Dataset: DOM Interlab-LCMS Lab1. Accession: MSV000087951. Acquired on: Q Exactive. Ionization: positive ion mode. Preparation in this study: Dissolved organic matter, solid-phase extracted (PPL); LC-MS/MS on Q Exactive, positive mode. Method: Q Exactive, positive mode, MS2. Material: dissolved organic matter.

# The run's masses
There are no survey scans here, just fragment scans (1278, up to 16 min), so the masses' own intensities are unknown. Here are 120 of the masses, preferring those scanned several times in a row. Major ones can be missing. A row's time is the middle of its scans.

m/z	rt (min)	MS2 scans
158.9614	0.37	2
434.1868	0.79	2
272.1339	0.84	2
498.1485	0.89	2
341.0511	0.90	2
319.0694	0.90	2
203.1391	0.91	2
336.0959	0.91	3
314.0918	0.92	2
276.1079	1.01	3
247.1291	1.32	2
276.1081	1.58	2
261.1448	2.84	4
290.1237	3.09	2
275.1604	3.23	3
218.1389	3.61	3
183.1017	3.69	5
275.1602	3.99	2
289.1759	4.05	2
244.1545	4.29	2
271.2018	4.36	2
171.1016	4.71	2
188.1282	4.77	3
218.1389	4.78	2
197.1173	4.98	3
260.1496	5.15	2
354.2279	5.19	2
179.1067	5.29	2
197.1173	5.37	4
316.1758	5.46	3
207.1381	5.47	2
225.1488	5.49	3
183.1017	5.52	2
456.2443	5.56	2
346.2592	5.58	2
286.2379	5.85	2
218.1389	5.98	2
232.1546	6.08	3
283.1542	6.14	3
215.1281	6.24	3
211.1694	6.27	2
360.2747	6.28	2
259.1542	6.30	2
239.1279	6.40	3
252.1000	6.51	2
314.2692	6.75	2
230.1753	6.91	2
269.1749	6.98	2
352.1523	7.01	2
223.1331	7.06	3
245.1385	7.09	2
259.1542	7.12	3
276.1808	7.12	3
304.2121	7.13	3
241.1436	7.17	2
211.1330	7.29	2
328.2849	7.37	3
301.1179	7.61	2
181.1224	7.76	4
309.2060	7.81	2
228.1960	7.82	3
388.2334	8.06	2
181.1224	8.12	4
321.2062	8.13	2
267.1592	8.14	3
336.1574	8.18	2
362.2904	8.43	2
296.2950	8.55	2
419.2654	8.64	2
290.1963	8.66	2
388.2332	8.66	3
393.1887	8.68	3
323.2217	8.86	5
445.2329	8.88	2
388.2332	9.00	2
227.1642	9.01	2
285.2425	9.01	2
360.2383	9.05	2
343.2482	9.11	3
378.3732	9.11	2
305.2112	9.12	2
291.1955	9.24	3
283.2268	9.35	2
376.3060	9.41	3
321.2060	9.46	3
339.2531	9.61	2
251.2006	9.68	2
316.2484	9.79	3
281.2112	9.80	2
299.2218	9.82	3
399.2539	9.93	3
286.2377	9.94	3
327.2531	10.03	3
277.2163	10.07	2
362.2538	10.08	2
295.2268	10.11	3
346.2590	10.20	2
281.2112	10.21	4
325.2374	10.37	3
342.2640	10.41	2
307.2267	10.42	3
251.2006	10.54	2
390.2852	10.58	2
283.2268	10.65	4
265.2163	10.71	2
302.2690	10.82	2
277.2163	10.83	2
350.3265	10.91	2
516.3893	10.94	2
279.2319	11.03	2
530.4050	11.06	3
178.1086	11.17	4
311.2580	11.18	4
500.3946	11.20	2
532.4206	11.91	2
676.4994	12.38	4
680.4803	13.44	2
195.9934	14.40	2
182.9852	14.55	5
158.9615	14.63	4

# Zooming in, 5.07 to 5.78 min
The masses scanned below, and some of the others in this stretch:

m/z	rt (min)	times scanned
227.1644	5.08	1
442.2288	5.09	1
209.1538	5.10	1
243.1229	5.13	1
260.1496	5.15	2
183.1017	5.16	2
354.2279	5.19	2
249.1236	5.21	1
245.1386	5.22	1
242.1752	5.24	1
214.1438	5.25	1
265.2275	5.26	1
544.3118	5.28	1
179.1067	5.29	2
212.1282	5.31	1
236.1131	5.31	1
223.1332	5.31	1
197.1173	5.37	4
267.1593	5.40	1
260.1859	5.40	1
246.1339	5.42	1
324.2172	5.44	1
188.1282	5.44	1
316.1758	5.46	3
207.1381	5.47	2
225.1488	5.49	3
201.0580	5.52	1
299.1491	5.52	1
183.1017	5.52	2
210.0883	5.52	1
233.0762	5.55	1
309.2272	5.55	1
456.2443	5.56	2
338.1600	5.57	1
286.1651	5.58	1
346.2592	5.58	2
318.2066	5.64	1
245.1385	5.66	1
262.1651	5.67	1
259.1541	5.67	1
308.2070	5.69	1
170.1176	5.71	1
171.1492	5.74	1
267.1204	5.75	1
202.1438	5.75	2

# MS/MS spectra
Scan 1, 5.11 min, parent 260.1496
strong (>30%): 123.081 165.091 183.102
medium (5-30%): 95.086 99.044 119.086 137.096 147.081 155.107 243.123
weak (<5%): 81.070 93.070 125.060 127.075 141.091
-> Ion formula C12H22NO5+; adduct and structure open. Confidence 1.00.
Fragment ions:
- 81.070 C6H9+ loss of C6H13NO5
- 95.086 C7H11+ loss of C5H11NO5
- 99.044 C5H7O2+ loss of C7H15NO3
- 119.086 C9H11+
- 123.081 C8H11O+ loss of C4H11NO4
- 127.075 C7H11O2+ loss of C5H11NO3
- 137.096 C9H13O+ loss of C3H9NO4
- 147.081 C10H11O+
- 155.107 C9H15O2+ loss of C3H7NO3
- 165.091 C10H13O2+
- 183.102 C10H15O3+ loss of C2H7NO2
- 243.123 C12H19O5+ loss of NH3

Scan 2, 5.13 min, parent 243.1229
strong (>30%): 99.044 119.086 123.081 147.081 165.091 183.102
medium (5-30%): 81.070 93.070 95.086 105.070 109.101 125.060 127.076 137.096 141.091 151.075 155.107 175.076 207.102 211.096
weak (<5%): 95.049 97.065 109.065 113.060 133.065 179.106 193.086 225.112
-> Likely formula C12H18O5 ([M+H]+, ion C12H19O5+). Confidence 0.87.
Fragment ions:
- 81.070 C6H9+ loss of C6H10O5
- 93.070 C7H9+ loss of C5H10O5
- 95.049 C6H7O+ loss of C6H12O4
- 95.086 C7H11+ loss of C5H8O5
- 99.044 C5H7O2+ loss of C7H12O3
- 105.070 C8H9+ loss of C4H10O5
- 109.101 C8H13+ loss of C4H6O5
- 119.086 C9H11+ loss of C3H8O5
- 123.081 C8H11O+ loss of C4H8O4
- 125.060 C7H9O2+ loss of C5H10O3
- 127.076 C7H11O2+ loss of C5H8O3
- 137.096 C9H13O+ loss of C3H6O4
- 141.091 C8H13O2+ loss of C4H6O3
- 147.081 C10H11O+
- 151.075 C9H11O2+ loss of C3H8O3
- 155.107 C9H15O2+ loss of C3H4O3
- 165.091 C10H13O2+ loss of C2H6O3
- 175.076 C11H11O2+
- 183.102 C10H15O3+ loss of C2H4O2
- 193.086 C11H13O3+
- 207.102 C12H15O3+ loss of 2 H2O
- 211.096 C11H15O4+ loss of CH4O

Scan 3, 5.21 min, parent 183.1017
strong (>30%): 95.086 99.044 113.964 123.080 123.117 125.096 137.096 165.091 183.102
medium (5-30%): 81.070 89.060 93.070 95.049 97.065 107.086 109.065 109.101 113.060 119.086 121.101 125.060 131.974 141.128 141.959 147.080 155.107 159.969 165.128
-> Likely formula C10H14O3 ([M+H]+, ion C10H15O3+). Confidence 0.77.
Fragment ions:
- 81.070 C6H9+ loss of C4H6O3
- 89.060 C4H9O2+ loss of C6H6O
- 93.070 C7H9+ loss of C3H6O3
- 95.049 C6H7O+ loss of C4H8O2
- 95.086 C7H11+ loss of C3H4O3
- 97.065 C6H9O+ loss of C4H6O2
- 99.044 C5H7O2+ loss of C5H8O
- 107.086 C8H11+ loss of C2H4O3
- 109.065 C7H9O+ loss of C3H6O2
- 109.101 C8H13+ loss of C2H2O3
- 113.060 C6H9O2+ loss of C4H6O
- 119.086 C9H11+ loss of CH2O2 + H2O
- 123.080 C8H11O+ loss of C2H4O2
- 125.060 C7H9O2+ loss of C3H6O
- 125.096 C8H13O+ loss of C2H2O2
- 137.096 C9H13O+ loss of CH2O2
- 147.080 C10H11O+ loss of 2 H2O
- 155.107 C9H15O2+ loss of CO
- 165.091 C10H13O2+ loss of H2O
- 183.102 precursor

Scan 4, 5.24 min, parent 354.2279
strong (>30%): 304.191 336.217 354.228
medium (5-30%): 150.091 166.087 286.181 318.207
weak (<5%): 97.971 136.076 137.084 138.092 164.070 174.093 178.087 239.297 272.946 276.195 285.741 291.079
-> Likely formula C19H31NO5 ([M+H]+, ion C19H32NO5+). Confidence 0.96.
Fragment ions:
- 136.076 C8H10NO+
- 138.092 C8H12NO+
- 150.091 C9H12NO+
- 164.070 C9H10NO2+ loss of C10H22O3
- 166.087 C9H12NO2+ loss of C10H20O3
- 178.087 C10H12NO2+ loss of C9H20O3
- 286.181 C18H24NO2+
- 304.191 C18H26NO3+
- 318.207 C19H28NO3+ loss of 2 H2O
- 336.217 C19H30NO4+ loss of H2O
- 354.228 precursor

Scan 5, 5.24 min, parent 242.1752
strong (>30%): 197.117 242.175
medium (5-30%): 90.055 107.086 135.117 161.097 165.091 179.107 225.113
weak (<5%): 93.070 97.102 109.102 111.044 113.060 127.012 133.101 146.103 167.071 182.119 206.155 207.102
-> Likely formula C13H20O3 ([M+NH4]+, ion C13H24NO3+). Confidence 0.74.
Fragment ions:
- 107.086 C8H11+ loss of C5H13NO3
- 135.117 C10H15+ loss of C3H9NO3
- 161.097 C11H13O+
- 165.091 C10H13O2+
- 179.107 C11H15O2+
- 197.117 C11H17O3+ loss of C2H7N
- 242.175 precursor

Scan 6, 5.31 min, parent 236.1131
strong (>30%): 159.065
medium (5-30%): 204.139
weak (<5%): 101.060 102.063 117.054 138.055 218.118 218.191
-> [M+NH4]+ of C9H14O6, probably triacetin, CC(=O)OCC(COC(C)=O)OC(C)=O. Confidence 0.79.
Structure candidates for C9H14O6 [M+NH4]+, most likely first:
- triacetin, CC(=O)OCC(COC(C)=O)OC(C)=O (0.79)
- 1,1-diacetyloxypropan-2-yl acetate, CC(=O)OC(C)C(OC(C)=O)OC(C)=O (0.04)
- other (0.17)
Fragment ions:
- 159.065 C7H11O4+ loss of C2H7NO2

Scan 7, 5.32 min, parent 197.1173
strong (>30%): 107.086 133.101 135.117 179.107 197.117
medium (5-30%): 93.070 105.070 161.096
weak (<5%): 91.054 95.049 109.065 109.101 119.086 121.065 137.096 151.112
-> Putatively Loliolide (C11H16O3, [M+H]+): CC1(C)CC(O)CC2(C)OC(=O)C=C12.
Fragment ions:
- 91.054 C7H7+ loss of C4H10O3
- 93.070 C7H9+ loss of C4H8O3
- 95.049 C6H7O+ loss of C5H10O2
- 105.070 C8H9+ loss of C3H8O3
- 107.086 C8H11+ loss of C3H6O3
- 109.065 C7H9O+ loss of C4H8O2
- 109.101 C8H13+ loss of C3H4O3
- 119.086 C9H11+ loss of C2H6O3
- 121.065 C8H9O+ loss of C3H8O2
- 133.101 C10H13+ loss of CH2O2 + H2O
- 135.117 C10H15+ loss of CH2O3
- 137.096 C9H13O+ loss of C2H4O2
- 151.112 C10H15O+ loss of CH2O2
- 161.096 C11H13O+ loss of 2 H2O
- 179.107 C11H15O2+ loss of H2O
- 197.117 precursor

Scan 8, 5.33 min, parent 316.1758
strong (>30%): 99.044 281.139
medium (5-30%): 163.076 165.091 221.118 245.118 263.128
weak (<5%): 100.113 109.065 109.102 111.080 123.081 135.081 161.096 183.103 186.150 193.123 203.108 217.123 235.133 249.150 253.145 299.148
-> Likely formula C15H22O6 ([M+NH4]+, ion C15H26NO6+). Confidence 0.97.
Fragment ions:
- 99.044 C5H7O2+
- 109.102 C8H13+
- 163.076 C10H11O2+
- 165.091 C10H13O2+ loss of C5H13NO4
- 203.108 C13H15O2+
- 221.118 C13H17O3+
- 245.118 C15H17O3+
- 263.128 C15H19O4+ loss of 2 H2O + NH3
- 281.139 C15H21O5+ loss of H2O + NH3

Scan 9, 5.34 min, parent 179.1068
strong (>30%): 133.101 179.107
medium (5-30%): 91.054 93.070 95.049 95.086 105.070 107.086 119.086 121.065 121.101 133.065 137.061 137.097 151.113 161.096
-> Elutes with scan 7, and the two masses fit one molecule, C11H16O3, as [M+H]+ there and [M+H-H2O]+ here. The ion is then C11H15O2+.
Fragment ions:
- 91.054 C7H7+ loss of C4H8O2
- 93.070 C7H9+ loss of C4H6O2
- 95.049 C6H7O+ loss of C5H8O
- 95.086 C7H11+ loss of C4H4O2
- 105.070 C8H9+ loss of C3H6O2
- 107.086 C8H11+ loss of C3H4O2
- 119.086 C9H11+ loss of C2H4O2
- 121.065 C8H9O+ loss of C3H6O
- 133.065 C9H9O+ loss of C2H6O
- 133.101 C10H13+ loss of CH2O2
- 137.061 C8H9O2+ loss of C3H6
- 137.097 C9H13O+ loss of C2H2O
- 161.096 C11H13O+ loss of H2O
- 179.107 precursor

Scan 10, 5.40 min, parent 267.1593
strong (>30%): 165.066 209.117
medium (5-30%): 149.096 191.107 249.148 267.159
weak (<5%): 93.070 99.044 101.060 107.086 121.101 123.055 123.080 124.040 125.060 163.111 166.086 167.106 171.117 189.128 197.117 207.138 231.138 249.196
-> Likely formula C15H22O4 ([M+H]+, ion C15H23O4+). Much of the strong signal is not assigned to this ion.

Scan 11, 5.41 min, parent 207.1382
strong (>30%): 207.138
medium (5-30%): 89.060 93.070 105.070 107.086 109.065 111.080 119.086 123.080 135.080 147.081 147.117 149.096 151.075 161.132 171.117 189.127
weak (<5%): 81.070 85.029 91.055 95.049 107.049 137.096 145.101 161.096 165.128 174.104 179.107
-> Ion formula C13H19O2+; adduct and structure open. Confidence 1.00.
Fragment ions:
- 81.070 C6H9+ loss of C7H10O2
- 85.029 C4H5O2+ loss of C9H14
- 91.055 C7H7+ loss of C6H12O2
- 93.070 C7H9+ loss of C6H10O2
- 95.049 C6H7O+ loss of C7H12O
- 105.070 C8H9+ loss of C5H10O2
- 107.049 C7H7O+ loss of C6H12O
- 107.086 C8H11+ loss of C5H8O2
- 109.065 C7H9O+ loss of C6H10O
- 111.080 C7H11O+ loss of C6H8O
- 119.086 C9H11+ loss of C4H8O2
- 123.080 C8H11O+ loss of C5H8O
- 135.080 C9H11O+ loss of C4H8O
- 137.096 C9H13O+ loss of C4H6O
- 145.101 C11H13+ loss of C2H6O2
- 147.081 C10H11O+ loss of C3H8O
- 147.117 C11H15+ loss of C2H4O2
- 149.096 C10H13O+ loss of C3H6O
- 151.075 C9H11O2+ loss of C4H8
- 161.096 C11H13O+ loss of C2H6O
- 161.132 C12H17+ loss of CH2O2
- 165.128 C11H17O+ loss of C2H2O
- 171.117 C13H15+ loss of 2 H2O
- 174.104 C12H14O+•
- 179.107 C11H15O2+ loss of C2H4
- 189.127 C13H17O+ loss of H2O
- 207.138 precursor

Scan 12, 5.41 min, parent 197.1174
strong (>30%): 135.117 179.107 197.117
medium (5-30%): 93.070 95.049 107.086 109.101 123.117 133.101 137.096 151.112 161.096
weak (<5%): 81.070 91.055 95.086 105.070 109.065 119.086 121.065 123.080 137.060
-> Level 2: Loliolide | C11H16O3 | [M+H]+ | CC1(C)CC(O)CC2(C)OC(=O)C=C12.
Fragment ions:
- 81.070 C6H9+ loss of C5H8O3
- 91.055 C7H7+ loss of C4H10O3
- 93.070 C7H9+ loss of C4H8O3
- 95.049 C6H7O+ loss of C5H10O2
- 95.086 C7H11+ loss of C4H6O3
- 105.070 C8H9+ loss of C3H8O3
- 107.086 C8H11+ loss of C3H6O3
- 109.065 C7H9O+ loss of C4H8O2
- 109.101 C8H13+ loss of C3H4O3
- 119.086 C9H11+ loss of C2H6O3
- 121.065 C8H9O+ loss of C3H8O2
- 123.080 C8H11O+ loss of C3H6O2
- 123.117 C9H15+ loss of C2H2O3
- 133.101 C10H13+ loss of CH2O2 + H2O
- 135.117 C10H15+ loss of CH2O3
- 137.060 C8H9O2+ loss of C3H8O
- 137.096 C9H13O+ loss of C2H4O2
- 151.112 C10H15O+ loss of CH2O2
- 161.096 C11H13O+ loss of 2 H2O
- 179.107 C11H15O2+ loss of H2O
- 197.117 precursor

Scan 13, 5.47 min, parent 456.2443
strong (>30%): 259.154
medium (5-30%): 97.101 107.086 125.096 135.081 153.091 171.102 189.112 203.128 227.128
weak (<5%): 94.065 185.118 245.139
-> Likely formula C19H34O11 ([M+NH4]+, ion C19H38NO11+). Confidence 1.00. Likely class: Glycerolipids.
Fragment ions:
- 97.101 C7H13+
- 107.086 C8H11+
- 125.096 C8H13O+
- 135.081 C9H11O+
- 153.091 C9H13O2+
- 171.102 C9H15O3+
- 189.112 C9H17O4+
- 203.128 C10H19O4+
- 227.128 C12H19O4+
- 259.154 C13H23O5+ loss of C6H15NO6

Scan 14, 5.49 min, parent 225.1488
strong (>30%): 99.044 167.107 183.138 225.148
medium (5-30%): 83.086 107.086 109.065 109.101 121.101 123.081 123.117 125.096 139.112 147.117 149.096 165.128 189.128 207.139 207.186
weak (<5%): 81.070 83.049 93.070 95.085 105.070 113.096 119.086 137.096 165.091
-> Ion formula C13H21O3+; adduct and structure open. Confidence 1.00.
Fragment ions:
- 83.086 C6H11+ loss of C7H10O3
- 95.085 C7H11+ loss of C6H10O3
- 99.044 C5H7O2+ loss of C8H14O
- 107.086 C8H11+ loss of C5H10O3
- 109.065 C7H9O+ loss of C6H12O2
- 109.101 C8H13+ loss of C5H8O3
- 123.081 C8H11O+ loss of C5H10O2
- 123.117 C9H15+ loss of C4H6O3
- 125.096 C8H13O+ loss of C5H8O2
- 139.112 C9H15O+ loss of C4H6O2
- 147.117 C11H15+ loss of C2H6O3
- 149.096 C10H13O+ loss of C3H8O2
- 165.128 C11H17O+ loss of C2H4O2
- 167.107 C10H15O2+ loss of C3H6O
- 183.138 C11H19O2+ loss of C2H2O
- 189.128 C13H17O+ loss of 2 H2O
- 207.139 C13H19O2+ loss of H2O
- 225.148 precursor

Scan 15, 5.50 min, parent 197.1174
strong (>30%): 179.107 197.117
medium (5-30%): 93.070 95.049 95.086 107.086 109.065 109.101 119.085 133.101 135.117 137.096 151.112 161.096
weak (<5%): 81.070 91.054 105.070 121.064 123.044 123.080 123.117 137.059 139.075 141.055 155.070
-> [M+H]+, C11H16O3, CC1(C)CC(O)CC2(C)OC(=O)C=C12, Loliolide [level 2] No standard was run, so an isomer is possible.
Fragment ions:
- 81.070 C6H9+ loss of C5H8O3
- 91.054 C7H7+ loss of C4H10O3
- 93.070 C7H9+ loss of C4H8O3
- 95.049 C6H7O+ loss of C5H10O2
- 95.086 C7H11+ loss of C4H6O3
- 105.070 C8H9+ loss of C3H8O3
- 107.086 C8H11+ loss of C3H6O3
- 109.065 C7H9O+ loss of C4H8O2
- 109.101 C8H13+ loss of C3H4O3
- 119.085 C9H11+ loss of C2H6O3
- 121.064 C8H9O+ loss of C3H8O2
- 123.044 C7H7O2+ loss of C4H10O
- 123.080 C8H11O+ loss of C3H6O2
- 123.117 C9H15+ loss of C2H2O3
- 133.101 C10H13+ loss of CH2O2 + H2O
- 135.117 C10H15+ loss of CH2O3
- 137.096 C9H13O+ loss of C2H4O2
- 151.112 C10H15O+ loss of CH2O2
- 161.096 C11H13O+ loss of 2 H2O
- 179.107 C11H15O2+ loss of H2O
- 197.117 precursor

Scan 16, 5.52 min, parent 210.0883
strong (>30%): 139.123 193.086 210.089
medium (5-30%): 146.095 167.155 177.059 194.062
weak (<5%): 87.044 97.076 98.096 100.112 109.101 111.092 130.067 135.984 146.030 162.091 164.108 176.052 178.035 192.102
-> Small ions: 111.092 C6H11N2+, 100.112 C6H14N+, 97.076 C5H9N2+.

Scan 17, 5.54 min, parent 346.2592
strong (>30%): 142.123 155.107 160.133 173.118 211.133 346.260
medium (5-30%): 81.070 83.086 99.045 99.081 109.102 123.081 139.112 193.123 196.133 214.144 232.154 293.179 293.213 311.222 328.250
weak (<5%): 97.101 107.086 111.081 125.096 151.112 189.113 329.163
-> Likely formula C18H35NO5 ([M+H]+, ion C18H36NO5+). Confidence 0.88.
Fragment ions:
- 81.070 C6H9+
- 83.086 C6H11+
- 97.101 C7H13+
- 99.045 C5H7O2+
- 99.081 C6H11O+
- 107.086 C8H11+
- 109.102 C8H13+
- 111.081 C7H11O+
- 123.081 C8H11O+
- 125.096 C8H13O+
- 139.112 C9H15O+
- 142.123 C8H16NO+
- 151.112 C10H15O+
- 155.107 C9H15O2+ loss of C9H21NO3
- 160.133 C8H18NO2+ loss of C10H18O3
- 173.118 C9H17O3+ loss of C9H19NO2
- 189.113 C9H17O4+ loss of C9H19NO
- 214.144 C11H20NO3+ loss of C7H16O2
- 232.154 C11H22NO4+ loss of C7H14O
- 311.222 C18H31O4+ loss of H2O + NH3
- 346.260 precursor

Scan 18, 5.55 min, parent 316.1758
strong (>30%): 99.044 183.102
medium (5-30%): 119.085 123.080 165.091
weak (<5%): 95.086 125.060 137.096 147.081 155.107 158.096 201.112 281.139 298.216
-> Ion formula C15H26NO6+; adduct and structure open. Confidence 1.00.
Fragment ions:
- 99.044 C5H7O2+
- 119.085 C9H11+ loss of C6H15NO6
- 123.080 C8H11O+ loss of C7H15NO5
- 165.091 C10H13O2+ loss of C5H13NO4
- 183.102 C10H15O3+ loss of C5H11NO3

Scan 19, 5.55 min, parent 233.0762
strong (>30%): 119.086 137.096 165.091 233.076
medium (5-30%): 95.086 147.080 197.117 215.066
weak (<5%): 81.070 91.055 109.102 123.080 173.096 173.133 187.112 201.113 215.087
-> Candidate ion formulas, none certain: C10H18O2PS+, score 0.21. Neutral losses: H2O to 215.066. Small ions: 119.086 C9H11+, 91.055 C7H7+, 81.070 C6H9+.

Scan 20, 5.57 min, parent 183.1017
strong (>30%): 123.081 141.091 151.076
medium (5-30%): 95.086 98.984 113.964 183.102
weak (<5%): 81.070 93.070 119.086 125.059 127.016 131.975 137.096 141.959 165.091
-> Ion formula C10H15O3+; adduct and structure open. Confidence 0.98.
Fragment ions:
- 95.086 C7H11+ loss of C3H4O3
- 123.081 C8H11O+ loss of C2H4O2
- 141.091 C8H13O2+ loss of C2H2O
- 151.076 C9H11O2+ loss of CH4O
- 183.102 precursor

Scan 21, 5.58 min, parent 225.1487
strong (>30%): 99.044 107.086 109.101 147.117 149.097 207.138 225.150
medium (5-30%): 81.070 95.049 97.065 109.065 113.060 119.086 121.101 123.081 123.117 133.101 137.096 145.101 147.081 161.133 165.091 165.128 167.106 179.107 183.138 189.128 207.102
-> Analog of 7-methylidene-10-oxo-4-propan-2-ylundec-5-enoic acid (C=C(C=CC(CCC(=O)O)C(C)C)CCC(C)=O); mass difference -28.0313, -C2H4. 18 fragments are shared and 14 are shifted. That gives C13H20O3 ([M+H]+). Treat the relationship as a lead only.
Fragment ions:
- 81.070 C6H9+ loss of C7H12O3
- 95.049 C6H7O+ loss of C7H14O2
- 97.065 C6H9O+ loss of C7H12O2
- 99.044 C5H7O2+ loss of C8H14O
- 107.086 C8H11+ loss of C5H10O3
- 109.065 C7H9O+ loss of C6H12O2
- 109.101 C8H13+ loss of C5H8O3
- 113.060 C6H9O2+ loss of C7H12O
- 119.086 C9H11+ loss of C4H10O3
- 123.081 C8H11O+ loss of C5H10O2
- 133.101 C10H13+ loss of C3H8O3
- 137.096 C9H13O+ loss of C4H8O2
- 145.101 C11H13+
- 147.081 C10H11O+
- 147.117 C11H15+ loss of C2H6O3
- 149.097 C10H13O+ loss of C3H8O2
- 161.133 C12H17+ loss of CH2O2 + H2O
- 165.091 C10H13O2+ loss of C3H8O
- 165.128 C11H17O+ loss of C2H4O2
- 167.106 C10H15O2+ loss of C3H6O
- 179.107 C11H15O2+ loss of C2H6O
- 189.128 C13H17O+ loss of 2 H2O
- 207.138 C13H19O2+ loss of H2O
- 225.150 precursor

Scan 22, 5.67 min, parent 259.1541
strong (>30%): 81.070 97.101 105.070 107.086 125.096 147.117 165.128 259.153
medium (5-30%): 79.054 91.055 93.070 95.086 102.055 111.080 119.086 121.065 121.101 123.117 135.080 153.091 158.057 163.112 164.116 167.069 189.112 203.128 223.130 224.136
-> Best ion formula, uncertain: C13H23O5+. Confidence 0.89.
Structure candidates for C13H22O5 [M+H]+, most likely first:
- 8-acetyl homononactic acid, CCC(CC1CCC(C(C)C(=O)O)O1)OC(C)=O (0.19)
- 4-methoxy-6-(2-methoxy-3-oxobutyl)-3,5-dimethyloxan-2-one, COC(CC1OC(=O)C(C)C(OC)C1C)C(C)=O (0.15)
- CC(=O)OC1CC(=O)OC(C(C)CO)CCC1C (0.05)
- other (0.61)
Fragment ions:
- 79.054 C6H7+ loss of C7H16O5
- 81.070 C6H9+ loss of C7H14O5
- 91.055 C7H7+
- 93.070 C7H9+ loss of C6H14O5
- 95.086 C7H11+ loss of C6H12O5
- 97.101 C7H13+ loss of C6H10O5
- 105.070 C8H9+
- 107.086 C8H11+ loss of C5H12O5
- 111.080 C7H11O+ loss of C6H12O4
- 119.086 C9H11+
- 121.065 C8H9O+
- 123.117 C9H15+ loss of C4H8O5
- 125.096 C8H13O+ loss of C5H10O4
- 135.080 C9H11O+
- 147.117 C11H15+
- 153.091 C9H13O2+ loss of C4H10O3
- 163.112 C11H15O+
- 165.128 C11H17O+ loss of C2H6O4
- 189.112 C9H17O4+ loss of C4H6O
- 203.128 C10H19O4+ loss of C3H4O
- 259.153 precursor

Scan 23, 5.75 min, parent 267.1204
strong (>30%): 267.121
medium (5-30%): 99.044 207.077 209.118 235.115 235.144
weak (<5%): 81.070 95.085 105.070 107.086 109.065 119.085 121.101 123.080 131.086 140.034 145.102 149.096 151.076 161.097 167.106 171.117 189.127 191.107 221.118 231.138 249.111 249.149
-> Ion formula C12H20NaO5+; adduct and structure open. Another ion of the same compound would help confirm this. Confidence 0.93.
Fragment ions:
- 81.070 C6H9+ loss of C6H11NaO5
- 95.085 C7H11+ loss of C5H9NaO5
- 99.044 C5H7O2+ loss of C7H13NaO3
- 105.070 C8H9+
- 107.086 C8H11+ loss of C4H9NaO5
- 109.065 C7H9O+ loss of C5H11NaO4
- 119.085 C9H11+
- 123.080 C8H11O+ loss of C4H9NaO4
- 131.086 C10H11+
- 145.102 C11H13+
- 149.096 C10H13O+
- 151.076 C9H11O2+
- 161.097 C11H13O+
- 167.106 C10H15O2+ loss of C2H5NaO3
- 191.107 C12H15O2+
- 209.118 C12H17O3+
- 249.111 C12H18NaO4+ loss of H2O
- 267.121 precursor

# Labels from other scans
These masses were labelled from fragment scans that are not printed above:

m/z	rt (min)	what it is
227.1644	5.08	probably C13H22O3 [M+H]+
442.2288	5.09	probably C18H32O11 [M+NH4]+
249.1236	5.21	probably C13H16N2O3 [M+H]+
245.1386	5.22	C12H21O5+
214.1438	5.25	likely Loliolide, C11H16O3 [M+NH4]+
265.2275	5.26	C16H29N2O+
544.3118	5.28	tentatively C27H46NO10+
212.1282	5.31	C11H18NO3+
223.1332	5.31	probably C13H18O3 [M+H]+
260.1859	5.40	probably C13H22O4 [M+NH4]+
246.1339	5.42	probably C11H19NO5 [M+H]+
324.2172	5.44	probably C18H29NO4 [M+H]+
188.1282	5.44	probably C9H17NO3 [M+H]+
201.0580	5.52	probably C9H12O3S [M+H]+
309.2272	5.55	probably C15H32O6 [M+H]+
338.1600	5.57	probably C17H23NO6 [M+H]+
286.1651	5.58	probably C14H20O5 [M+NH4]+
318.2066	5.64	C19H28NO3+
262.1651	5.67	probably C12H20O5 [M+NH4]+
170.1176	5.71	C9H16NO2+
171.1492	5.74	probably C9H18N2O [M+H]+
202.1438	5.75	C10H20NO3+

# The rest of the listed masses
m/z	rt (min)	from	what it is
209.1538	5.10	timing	probably [M+H-H2O]+ of the molecule that gives 227.1644 (C13H22O3)
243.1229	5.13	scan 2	probably C12H18O5 [M+H]+
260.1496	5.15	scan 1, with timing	probably [M+NH4]+ of the molecule that gives 243.1229 (C12H18O5)
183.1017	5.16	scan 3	probably C10H14O3 [M+H]+
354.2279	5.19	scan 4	probably C19H31NO5 [M+H]+
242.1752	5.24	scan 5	probably C13H20O3 [M+NH4]+
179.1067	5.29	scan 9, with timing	probably [M+H-H2O]+ of the molecule that gives 197.1173 (putatively Loliolide)
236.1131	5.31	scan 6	likely triacetin, C9H14O6 [M+NH4]+
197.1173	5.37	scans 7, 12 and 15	putatively Loliolide, C11H16O3 [M+H]+
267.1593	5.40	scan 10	probably C15H22O4 [M+H]+ (the spectrum may be mixed)
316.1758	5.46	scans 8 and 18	probably C15H22O6 [M+NH4]+
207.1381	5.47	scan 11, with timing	probably [M+H-H2O]+ of the molecule that gives 225.1488 (C13H20O3)
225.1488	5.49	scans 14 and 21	probably C13H20O3 [M+H]+
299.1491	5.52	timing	probably [M+H]+ of the molecule that gives 316.1758 (C15H22O6)
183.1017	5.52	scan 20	C10H15O3+
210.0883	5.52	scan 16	not assigned
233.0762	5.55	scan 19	not assigned
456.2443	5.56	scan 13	probably C19H34O11 [M+NH4]+
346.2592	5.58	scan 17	probably C18H35NO5 [M+H]+
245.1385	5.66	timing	probably [M+H]+ of the molecule that gives 262.1651 (C12H20O5)
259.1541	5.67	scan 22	tentatively C13H23O5+
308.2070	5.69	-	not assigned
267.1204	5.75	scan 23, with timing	probably [M+Na]+ of the molecule that gives 262.1651 (C12H20O5)

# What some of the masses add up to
- At 5.08 min, 2 masses probably come from one molecule, C13H22O3: 227.1644 [M+H]+ and 209.1538 [M+H-H2O]+.
- At 5.13 min, 2 masses probably come from one molecule, C12H18O5: 243.1229 [M+H]+ and 260.1496 [M+NH4]+.
- At 5.37 min, 2 masses probably come from one molecule, putatively Loliolide (C11H16O3): 197.1173 [M+H]+ and 179.1067 [M+H-H2O]+.
- At 5.46 min, 2 masses probably come from one molecule, C15H22O6: 316.1758 [M+NH4]+ and 299.1491 [M+H]+.
- At 5.49 min, 2 masses probably come from one molecule, C13H20O3: 225.1488 [M+H]+ and 207.1381 [M+H-H2O]+.
- At 5.67 min, 3 masses probably come from one molecule, C12H20O5: 262.1651 [M+NH4]+, 245.1385 [M+H]+ and 267.1204 [M+Na]+.